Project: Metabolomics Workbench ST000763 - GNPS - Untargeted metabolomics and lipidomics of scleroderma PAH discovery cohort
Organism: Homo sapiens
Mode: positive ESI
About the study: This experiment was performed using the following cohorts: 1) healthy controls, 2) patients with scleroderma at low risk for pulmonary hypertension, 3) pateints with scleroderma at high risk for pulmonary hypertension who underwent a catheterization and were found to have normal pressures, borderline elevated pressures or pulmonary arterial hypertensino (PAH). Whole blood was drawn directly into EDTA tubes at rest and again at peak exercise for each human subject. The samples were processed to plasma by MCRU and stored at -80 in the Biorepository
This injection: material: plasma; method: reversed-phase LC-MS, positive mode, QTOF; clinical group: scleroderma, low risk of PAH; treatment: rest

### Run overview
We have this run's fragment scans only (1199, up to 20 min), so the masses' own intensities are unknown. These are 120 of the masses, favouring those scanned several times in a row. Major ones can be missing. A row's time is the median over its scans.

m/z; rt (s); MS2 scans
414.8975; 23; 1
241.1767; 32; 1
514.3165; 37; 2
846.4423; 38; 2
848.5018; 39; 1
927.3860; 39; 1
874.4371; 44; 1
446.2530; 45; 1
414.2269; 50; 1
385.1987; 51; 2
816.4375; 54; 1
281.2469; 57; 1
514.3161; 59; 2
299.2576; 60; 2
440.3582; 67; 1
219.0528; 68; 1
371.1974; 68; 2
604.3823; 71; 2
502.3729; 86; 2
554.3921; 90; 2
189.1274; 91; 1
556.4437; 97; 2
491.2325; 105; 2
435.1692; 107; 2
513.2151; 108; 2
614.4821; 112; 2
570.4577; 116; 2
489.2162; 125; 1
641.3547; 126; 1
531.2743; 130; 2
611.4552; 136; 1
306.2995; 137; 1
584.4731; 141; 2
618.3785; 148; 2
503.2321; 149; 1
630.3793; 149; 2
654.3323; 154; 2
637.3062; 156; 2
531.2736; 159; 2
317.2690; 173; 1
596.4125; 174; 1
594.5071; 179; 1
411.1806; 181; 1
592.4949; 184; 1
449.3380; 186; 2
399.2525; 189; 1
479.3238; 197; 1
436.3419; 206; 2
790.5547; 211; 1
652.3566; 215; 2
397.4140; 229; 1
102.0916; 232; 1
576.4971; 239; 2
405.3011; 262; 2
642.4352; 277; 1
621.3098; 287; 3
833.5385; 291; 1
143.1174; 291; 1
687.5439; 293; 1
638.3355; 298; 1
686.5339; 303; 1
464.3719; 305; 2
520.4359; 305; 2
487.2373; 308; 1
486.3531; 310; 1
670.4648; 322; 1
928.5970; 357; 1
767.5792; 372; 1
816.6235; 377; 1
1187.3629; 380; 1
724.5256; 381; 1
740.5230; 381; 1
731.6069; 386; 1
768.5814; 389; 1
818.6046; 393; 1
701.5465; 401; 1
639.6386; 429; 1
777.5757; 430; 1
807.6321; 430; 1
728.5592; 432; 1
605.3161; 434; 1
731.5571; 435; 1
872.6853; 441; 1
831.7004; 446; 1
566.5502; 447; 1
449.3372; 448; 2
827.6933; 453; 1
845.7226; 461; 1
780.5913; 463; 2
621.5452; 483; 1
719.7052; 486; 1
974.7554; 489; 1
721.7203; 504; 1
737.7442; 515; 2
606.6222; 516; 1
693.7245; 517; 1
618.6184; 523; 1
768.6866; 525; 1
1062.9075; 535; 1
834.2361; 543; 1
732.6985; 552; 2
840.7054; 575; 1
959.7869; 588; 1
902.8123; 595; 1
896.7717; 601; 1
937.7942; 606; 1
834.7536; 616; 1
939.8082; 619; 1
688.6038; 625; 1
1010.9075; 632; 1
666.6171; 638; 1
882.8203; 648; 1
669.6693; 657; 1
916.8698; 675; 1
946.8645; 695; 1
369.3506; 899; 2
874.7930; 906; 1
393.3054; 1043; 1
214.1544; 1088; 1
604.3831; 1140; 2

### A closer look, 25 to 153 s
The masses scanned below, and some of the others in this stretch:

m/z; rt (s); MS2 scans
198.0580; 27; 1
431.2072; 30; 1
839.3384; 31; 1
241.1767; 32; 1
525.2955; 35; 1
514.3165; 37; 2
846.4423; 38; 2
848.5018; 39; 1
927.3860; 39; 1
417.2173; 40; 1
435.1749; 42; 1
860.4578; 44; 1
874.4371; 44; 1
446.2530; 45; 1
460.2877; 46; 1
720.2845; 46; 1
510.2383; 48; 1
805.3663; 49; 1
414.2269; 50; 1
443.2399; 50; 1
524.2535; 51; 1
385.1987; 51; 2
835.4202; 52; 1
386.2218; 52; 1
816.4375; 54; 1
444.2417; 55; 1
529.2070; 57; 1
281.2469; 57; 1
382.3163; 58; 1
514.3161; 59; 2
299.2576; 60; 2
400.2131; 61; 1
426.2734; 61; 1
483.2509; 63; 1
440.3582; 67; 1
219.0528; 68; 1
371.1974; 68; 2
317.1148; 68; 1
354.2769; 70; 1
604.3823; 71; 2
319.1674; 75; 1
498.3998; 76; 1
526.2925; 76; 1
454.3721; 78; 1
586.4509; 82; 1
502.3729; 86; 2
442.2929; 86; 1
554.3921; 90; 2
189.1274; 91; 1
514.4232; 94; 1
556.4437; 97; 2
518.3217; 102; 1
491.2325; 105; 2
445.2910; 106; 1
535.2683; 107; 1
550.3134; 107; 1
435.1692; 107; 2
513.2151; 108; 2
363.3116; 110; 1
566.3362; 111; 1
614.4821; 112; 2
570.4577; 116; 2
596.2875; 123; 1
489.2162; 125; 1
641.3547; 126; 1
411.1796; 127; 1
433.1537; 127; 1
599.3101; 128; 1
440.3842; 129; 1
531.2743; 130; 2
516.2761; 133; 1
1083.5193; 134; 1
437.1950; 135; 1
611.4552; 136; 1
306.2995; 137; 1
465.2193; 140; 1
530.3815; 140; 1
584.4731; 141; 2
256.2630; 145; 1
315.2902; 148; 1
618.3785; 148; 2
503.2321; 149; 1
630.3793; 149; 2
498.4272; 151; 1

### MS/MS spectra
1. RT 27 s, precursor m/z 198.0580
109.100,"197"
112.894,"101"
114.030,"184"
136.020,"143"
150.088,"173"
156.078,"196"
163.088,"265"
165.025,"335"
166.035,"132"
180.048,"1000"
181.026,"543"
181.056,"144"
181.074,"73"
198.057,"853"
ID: Ion formula probably C9H12NO2S+. The call may need more than this one scan.

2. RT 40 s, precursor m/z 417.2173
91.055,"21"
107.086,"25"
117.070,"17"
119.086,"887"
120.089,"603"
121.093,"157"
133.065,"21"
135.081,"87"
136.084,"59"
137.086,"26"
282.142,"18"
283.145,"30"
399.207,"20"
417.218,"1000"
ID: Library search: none. Formula candidates: C26H29N2O3+ 0.78. Top candidate: [M+H]+ of C26H28N2O3. Small ions: 119.086 C9H11+.

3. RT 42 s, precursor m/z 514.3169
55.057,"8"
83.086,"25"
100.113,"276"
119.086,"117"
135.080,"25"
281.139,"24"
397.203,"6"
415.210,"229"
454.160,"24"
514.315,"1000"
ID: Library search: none. Formula candidates: C30H44NO6+ 0.71. Small ions: 119.086 C9H11+, 100.113 C6H14N+, 83.086 C6H11+.

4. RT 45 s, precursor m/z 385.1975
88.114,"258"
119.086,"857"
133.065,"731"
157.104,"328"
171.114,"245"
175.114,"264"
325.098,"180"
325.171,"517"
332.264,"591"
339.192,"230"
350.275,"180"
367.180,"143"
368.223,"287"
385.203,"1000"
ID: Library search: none. No confident formula. Mass differences fit CH2O2 to 339.192. Small ions: 119.086 C9H11+.

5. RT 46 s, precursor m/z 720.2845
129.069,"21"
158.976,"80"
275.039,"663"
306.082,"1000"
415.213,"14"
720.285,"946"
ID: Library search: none. Formula candidates: C35H46NO15+ 0.24.

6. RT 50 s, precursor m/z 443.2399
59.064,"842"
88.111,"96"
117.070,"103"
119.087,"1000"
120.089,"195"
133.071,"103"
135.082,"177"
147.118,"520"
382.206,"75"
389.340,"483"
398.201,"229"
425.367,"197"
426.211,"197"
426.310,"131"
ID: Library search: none. No confident formula. Small ions: 147.118 C11H15+, 119.087 C9H11+, 117.070 C9H9+, 88.111 C5H14N+.

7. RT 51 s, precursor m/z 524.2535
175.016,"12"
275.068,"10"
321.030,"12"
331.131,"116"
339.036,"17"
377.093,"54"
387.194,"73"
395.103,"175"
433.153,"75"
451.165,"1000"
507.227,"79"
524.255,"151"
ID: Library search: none. No confident formula.

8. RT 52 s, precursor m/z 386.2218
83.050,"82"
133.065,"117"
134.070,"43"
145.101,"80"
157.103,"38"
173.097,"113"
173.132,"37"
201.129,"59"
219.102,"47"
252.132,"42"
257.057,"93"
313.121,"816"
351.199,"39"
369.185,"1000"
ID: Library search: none. No confident formula. Small ions: 145.101 C11H13+, 83.050 C5H7O+.

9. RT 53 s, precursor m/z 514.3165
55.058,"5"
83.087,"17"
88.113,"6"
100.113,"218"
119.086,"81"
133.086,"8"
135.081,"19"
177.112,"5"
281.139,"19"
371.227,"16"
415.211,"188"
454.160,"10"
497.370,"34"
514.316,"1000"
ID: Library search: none. No confident formula. Small ions: 135.081 C9H11O+, 119.086 C9H11+.

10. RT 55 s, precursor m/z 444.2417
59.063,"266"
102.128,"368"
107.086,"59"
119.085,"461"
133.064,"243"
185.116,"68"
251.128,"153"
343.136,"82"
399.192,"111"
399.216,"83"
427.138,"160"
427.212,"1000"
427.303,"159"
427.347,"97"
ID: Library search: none. No confident formula. Small ions: 119.085 C9H11+, 107.086 C8H11+, 102.128 C6H16N+.

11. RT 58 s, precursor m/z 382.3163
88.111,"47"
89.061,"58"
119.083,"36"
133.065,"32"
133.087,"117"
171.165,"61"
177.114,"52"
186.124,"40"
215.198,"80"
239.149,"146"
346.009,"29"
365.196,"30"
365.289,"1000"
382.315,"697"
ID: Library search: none. No confident formula. Mass differences fit NH3 to 365.289. Small ions: 89.061 C4H9O2+.

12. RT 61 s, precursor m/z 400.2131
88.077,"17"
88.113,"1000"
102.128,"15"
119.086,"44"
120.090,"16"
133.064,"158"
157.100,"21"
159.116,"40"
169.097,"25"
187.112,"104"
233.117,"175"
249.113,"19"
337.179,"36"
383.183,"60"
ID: Ion formula probably C23H30NO5+. Confidence 0.72.

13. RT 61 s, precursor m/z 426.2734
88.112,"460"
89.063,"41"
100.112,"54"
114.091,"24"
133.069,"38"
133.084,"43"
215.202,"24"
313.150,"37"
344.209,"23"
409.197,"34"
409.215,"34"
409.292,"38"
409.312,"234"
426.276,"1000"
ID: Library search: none. No confident formula. Small ions: 100.112 C6H14N+, 88.112 C5H14N+.

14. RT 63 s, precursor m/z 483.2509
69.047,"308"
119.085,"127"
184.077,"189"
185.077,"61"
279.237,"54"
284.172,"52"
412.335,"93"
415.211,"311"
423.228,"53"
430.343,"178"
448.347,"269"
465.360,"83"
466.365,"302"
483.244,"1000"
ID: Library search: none. No confident formula. Mass differences fit C2H4O2 to 423.228. Small ions: 119.085 C9H11+.

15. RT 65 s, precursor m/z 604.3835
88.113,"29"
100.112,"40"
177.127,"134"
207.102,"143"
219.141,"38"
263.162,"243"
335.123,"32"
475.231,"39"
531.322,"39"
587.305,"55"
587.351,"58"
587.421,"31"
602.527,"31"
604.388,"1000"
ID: Ion formula probably C34H54NO8+. The call may need more than this one scan.

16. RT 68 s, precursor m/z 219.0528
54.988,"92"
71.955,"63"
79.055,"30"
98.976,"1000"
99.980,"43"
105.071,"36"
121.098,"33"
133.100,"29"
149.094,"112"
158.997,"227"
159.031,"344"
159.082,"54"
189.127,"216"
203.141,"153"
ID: Reads as metal adduct ion. Confidence 0.60.

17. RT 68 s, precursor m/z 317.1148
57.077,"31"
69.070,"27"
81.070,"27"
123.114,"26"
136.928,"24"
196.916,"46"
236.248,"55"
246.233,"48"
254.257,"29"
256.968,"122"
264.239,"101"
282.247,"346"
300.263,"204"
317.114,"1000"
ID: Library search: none. No confident formula. Small ions: 81.070 C6H9+, 69.070 C5H9+.

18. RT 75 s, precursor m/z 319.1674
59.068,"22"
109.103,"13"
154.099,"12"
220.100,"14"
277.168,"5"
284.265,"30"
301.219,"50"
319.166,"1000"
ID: Composition C20H24NaO2+; not identified further. This ion alone may not settle the call.

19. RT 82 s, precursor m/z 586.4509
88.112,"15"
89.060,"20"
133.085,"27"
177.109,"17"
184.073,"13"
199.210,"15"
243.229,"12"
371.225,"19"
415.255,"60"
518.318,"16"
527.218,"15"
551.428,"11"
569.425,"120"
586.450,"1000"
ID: Likely formula C29H60O10 ([M+NH4]+, ion C29H64NO10+). Confidence 0.85. Likely class: Organooxygen compounds. This scan alone may not settle the call.
Possible structures for C29H60O10 [M+NH4]+ (probability):
  CCCCCCCCCCCOCCOCCOCCOCCOCCOCCOCCOCCOCCO 19%
  CCCCCCCCCC(C)OCCOCCOCCOCCOCCOCCOCCOCCOCCO (in silico) 4%
  other 77%

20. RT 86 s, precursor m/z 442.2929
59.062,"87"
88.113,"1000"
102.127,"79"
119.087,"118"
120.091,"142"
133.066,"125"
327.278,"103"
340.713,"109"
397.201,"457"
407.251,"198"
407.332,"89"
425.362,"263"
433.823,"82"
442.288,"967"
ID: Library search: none. No confident formula. Small ions: 102.127 C6H16N+, 88.113 C5H14N+.

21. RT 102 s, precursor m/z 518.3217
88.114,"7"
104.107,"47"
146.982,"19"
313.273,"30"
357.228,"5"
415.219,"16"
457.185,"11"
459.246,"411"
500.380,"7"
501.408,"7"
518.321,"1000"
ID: Likely the lipid LPC 16:0 (C24H50NO7P, [M+Na]+). Confidence 0.79.

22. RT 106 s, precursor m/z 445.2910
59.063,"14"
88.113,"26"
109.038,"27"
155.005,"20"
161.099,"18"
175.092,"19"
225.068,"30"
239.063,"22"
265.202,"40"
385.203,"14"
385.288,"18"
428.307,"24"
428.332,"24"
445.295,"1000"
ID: Ion formula probably C22H46KO6+. This ion alone may not settle the call.

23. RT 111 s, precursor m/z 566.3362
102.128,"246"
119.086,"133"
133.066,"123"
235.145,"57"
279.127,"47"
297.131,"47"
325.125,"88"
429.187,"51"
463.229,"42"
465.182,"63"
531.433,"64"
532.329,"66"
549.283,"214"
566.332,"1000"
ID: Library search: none. No confident formula. Small ions: 119.086 C9H11+, 102.128 C6H16N+.

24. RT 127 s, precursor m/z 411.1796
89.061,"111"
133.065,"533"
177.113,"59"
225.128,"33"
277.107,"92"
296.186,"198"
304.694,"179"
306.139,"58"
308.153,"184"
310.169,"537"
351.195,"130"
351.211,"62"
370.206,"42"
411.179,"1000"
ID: Ion formula probably C24H27O6+.

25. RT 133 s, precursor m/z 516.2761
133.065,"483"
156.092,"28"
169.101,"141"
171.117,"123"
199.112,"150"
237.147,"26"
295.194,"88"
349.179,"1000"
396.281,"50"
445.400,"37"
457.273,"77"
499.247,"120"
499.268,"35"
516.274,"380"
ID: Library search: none. Formula candidates: C32H38NO5+ 0.39; C24H42N3O7S+ 0.08. Small ions: 171.117 C13H15+, 169.101 C13H13+.

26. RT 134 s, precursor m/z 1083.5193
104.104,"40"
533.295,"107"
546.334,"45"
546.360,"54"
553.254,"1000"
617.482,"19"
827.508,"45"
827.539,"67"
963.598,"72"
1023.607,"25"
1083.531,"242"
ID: Ion formula probably C66H76NaO12+. This ion alone may not settle the call. Much of the strong signal is not assigned to this ion.

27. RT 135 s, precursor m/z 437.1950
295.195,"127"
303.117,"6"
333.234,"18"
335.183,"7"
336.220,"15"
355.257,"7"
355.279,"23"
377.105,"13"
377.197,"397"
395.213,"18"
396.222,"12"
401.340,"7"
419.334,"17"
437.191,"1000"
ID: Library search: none. Formula candidates: C18H33N2O8S+ 0.10.

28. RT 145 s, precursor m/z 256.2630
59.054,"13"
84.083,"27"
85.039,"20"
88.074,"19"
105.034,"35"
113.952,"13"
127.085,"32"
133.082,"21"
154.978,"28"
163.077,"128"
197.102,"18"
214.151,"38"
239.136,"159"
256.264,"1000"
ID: Ion formula probably C16H34NO+.

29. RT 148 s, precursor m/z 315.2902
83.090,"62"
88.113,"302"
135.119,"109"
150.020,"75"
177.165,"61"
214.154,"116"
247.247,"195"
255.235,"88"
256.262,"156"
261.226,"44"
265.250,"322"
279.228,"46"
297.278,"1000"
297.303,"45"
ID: Ion formula probably C19H39O3+. This ion alone may not settle the call.

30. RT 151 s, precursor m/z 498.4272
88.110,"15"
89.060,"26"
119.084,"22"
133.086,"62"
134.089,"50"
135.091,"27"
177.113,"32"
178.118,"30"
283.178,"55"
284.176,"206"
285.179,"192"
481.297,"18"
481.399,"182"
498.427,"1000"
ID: Ion formula probably C26H58NO7+. What was isolated is the M+2 isotope of that ion.

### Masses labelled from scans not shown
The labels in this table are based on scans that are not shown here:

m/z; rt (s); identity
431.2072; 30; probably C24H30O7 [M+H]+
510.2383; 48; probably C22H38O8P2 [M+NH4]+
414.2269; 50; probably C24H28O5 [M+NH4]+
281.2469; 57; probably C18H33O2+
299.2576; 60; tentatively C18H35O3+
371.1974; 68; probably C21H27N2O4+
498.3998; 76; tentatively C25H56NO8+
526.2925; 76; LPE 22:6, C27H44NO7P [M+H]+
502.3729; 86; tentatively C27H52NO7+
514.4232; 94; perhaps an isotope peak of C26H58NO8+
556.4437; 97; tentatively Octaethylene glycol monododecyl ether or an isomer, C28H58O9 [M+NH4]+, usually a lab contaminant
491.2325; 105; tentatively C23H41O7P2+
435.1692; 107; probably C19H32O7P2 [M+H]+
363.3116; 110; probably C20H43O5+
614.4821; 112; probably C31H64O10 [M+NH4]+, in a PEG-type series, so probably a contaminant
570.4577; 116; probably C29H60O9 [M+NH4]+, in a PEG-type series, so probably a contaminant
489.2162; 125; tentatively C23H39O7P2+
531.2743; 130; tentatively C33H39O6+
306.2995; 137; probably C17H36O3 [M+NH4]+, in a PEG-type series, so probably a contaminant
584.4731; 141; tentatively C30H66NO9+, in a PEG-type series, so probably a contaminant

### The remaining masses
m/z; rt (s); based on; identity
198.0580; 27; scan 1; tentatively C9H12NO2S+
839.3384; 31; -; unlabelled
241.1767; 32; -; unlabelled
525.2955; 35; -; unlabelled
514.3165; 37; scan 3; unlabelled
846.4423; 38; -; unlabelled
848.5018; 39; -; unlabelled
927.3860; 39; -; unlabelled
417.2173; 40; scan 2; unlabelled
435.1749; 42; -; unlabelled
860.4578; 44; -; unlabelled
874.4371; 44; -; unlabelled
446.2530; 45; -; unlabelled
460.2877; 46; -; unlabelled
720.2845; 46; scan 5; unlabelled
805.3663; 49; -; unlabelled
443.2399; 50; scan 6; unlabelled
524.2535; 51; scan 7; unlabelled
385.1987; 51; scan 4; unlabelled
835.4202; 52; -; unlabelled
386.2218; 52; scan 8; unlabelled
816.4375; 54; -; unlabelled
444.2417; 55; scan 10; unlabelled
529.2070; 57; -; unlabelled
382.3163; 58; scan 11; unlabelled
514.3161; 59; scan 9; unlabelled
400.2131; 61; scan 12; tentatively C23H30NO5+
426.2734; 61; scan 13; unlabelled
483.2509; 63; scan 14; unlabelled
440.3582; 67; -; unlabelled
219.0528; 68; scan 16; probably a metal adduct ion
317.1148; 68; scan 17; unlabelled
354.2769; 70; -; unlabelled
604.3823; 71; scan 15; tentatively C34H54NO8+
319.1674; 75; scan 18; probably C20H24NaO2+
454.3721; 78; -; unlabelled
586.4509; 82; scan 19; probably C29H60O10 [M+NH4]+
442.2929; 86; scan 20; unlabelled
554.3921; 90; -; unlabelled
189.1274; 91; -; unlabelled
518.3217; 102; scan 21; likely LPC 16:0, C24H50NO7P [M+Na]+
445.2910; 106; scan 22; tentatively C22H46KO6+
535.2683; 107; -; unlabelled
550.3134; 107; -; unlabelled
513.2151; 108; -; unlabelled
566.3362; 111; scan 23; unlabelled
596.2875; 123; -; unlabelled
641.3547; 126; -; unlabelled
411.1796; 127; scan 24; tentatively C24H27O6+
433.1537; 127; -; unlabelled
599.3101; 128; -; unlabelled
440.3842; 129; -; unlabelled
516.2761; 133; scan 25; unlabelled
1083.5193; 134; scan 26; tentatively C66H76NaO12+ (the spectrum may be mixed)
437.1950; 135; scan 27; unlabelled
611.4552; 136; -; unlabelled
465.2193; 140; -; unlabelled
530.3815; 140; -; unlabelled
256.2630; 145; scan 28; tentatively C16H34NO+
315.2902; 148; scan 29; tentatively C19H39O3+
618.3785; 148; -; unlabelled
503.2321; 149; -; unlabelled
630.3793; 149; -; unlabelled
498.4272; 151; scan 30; perhaps an isotope peak of C26H58NO7+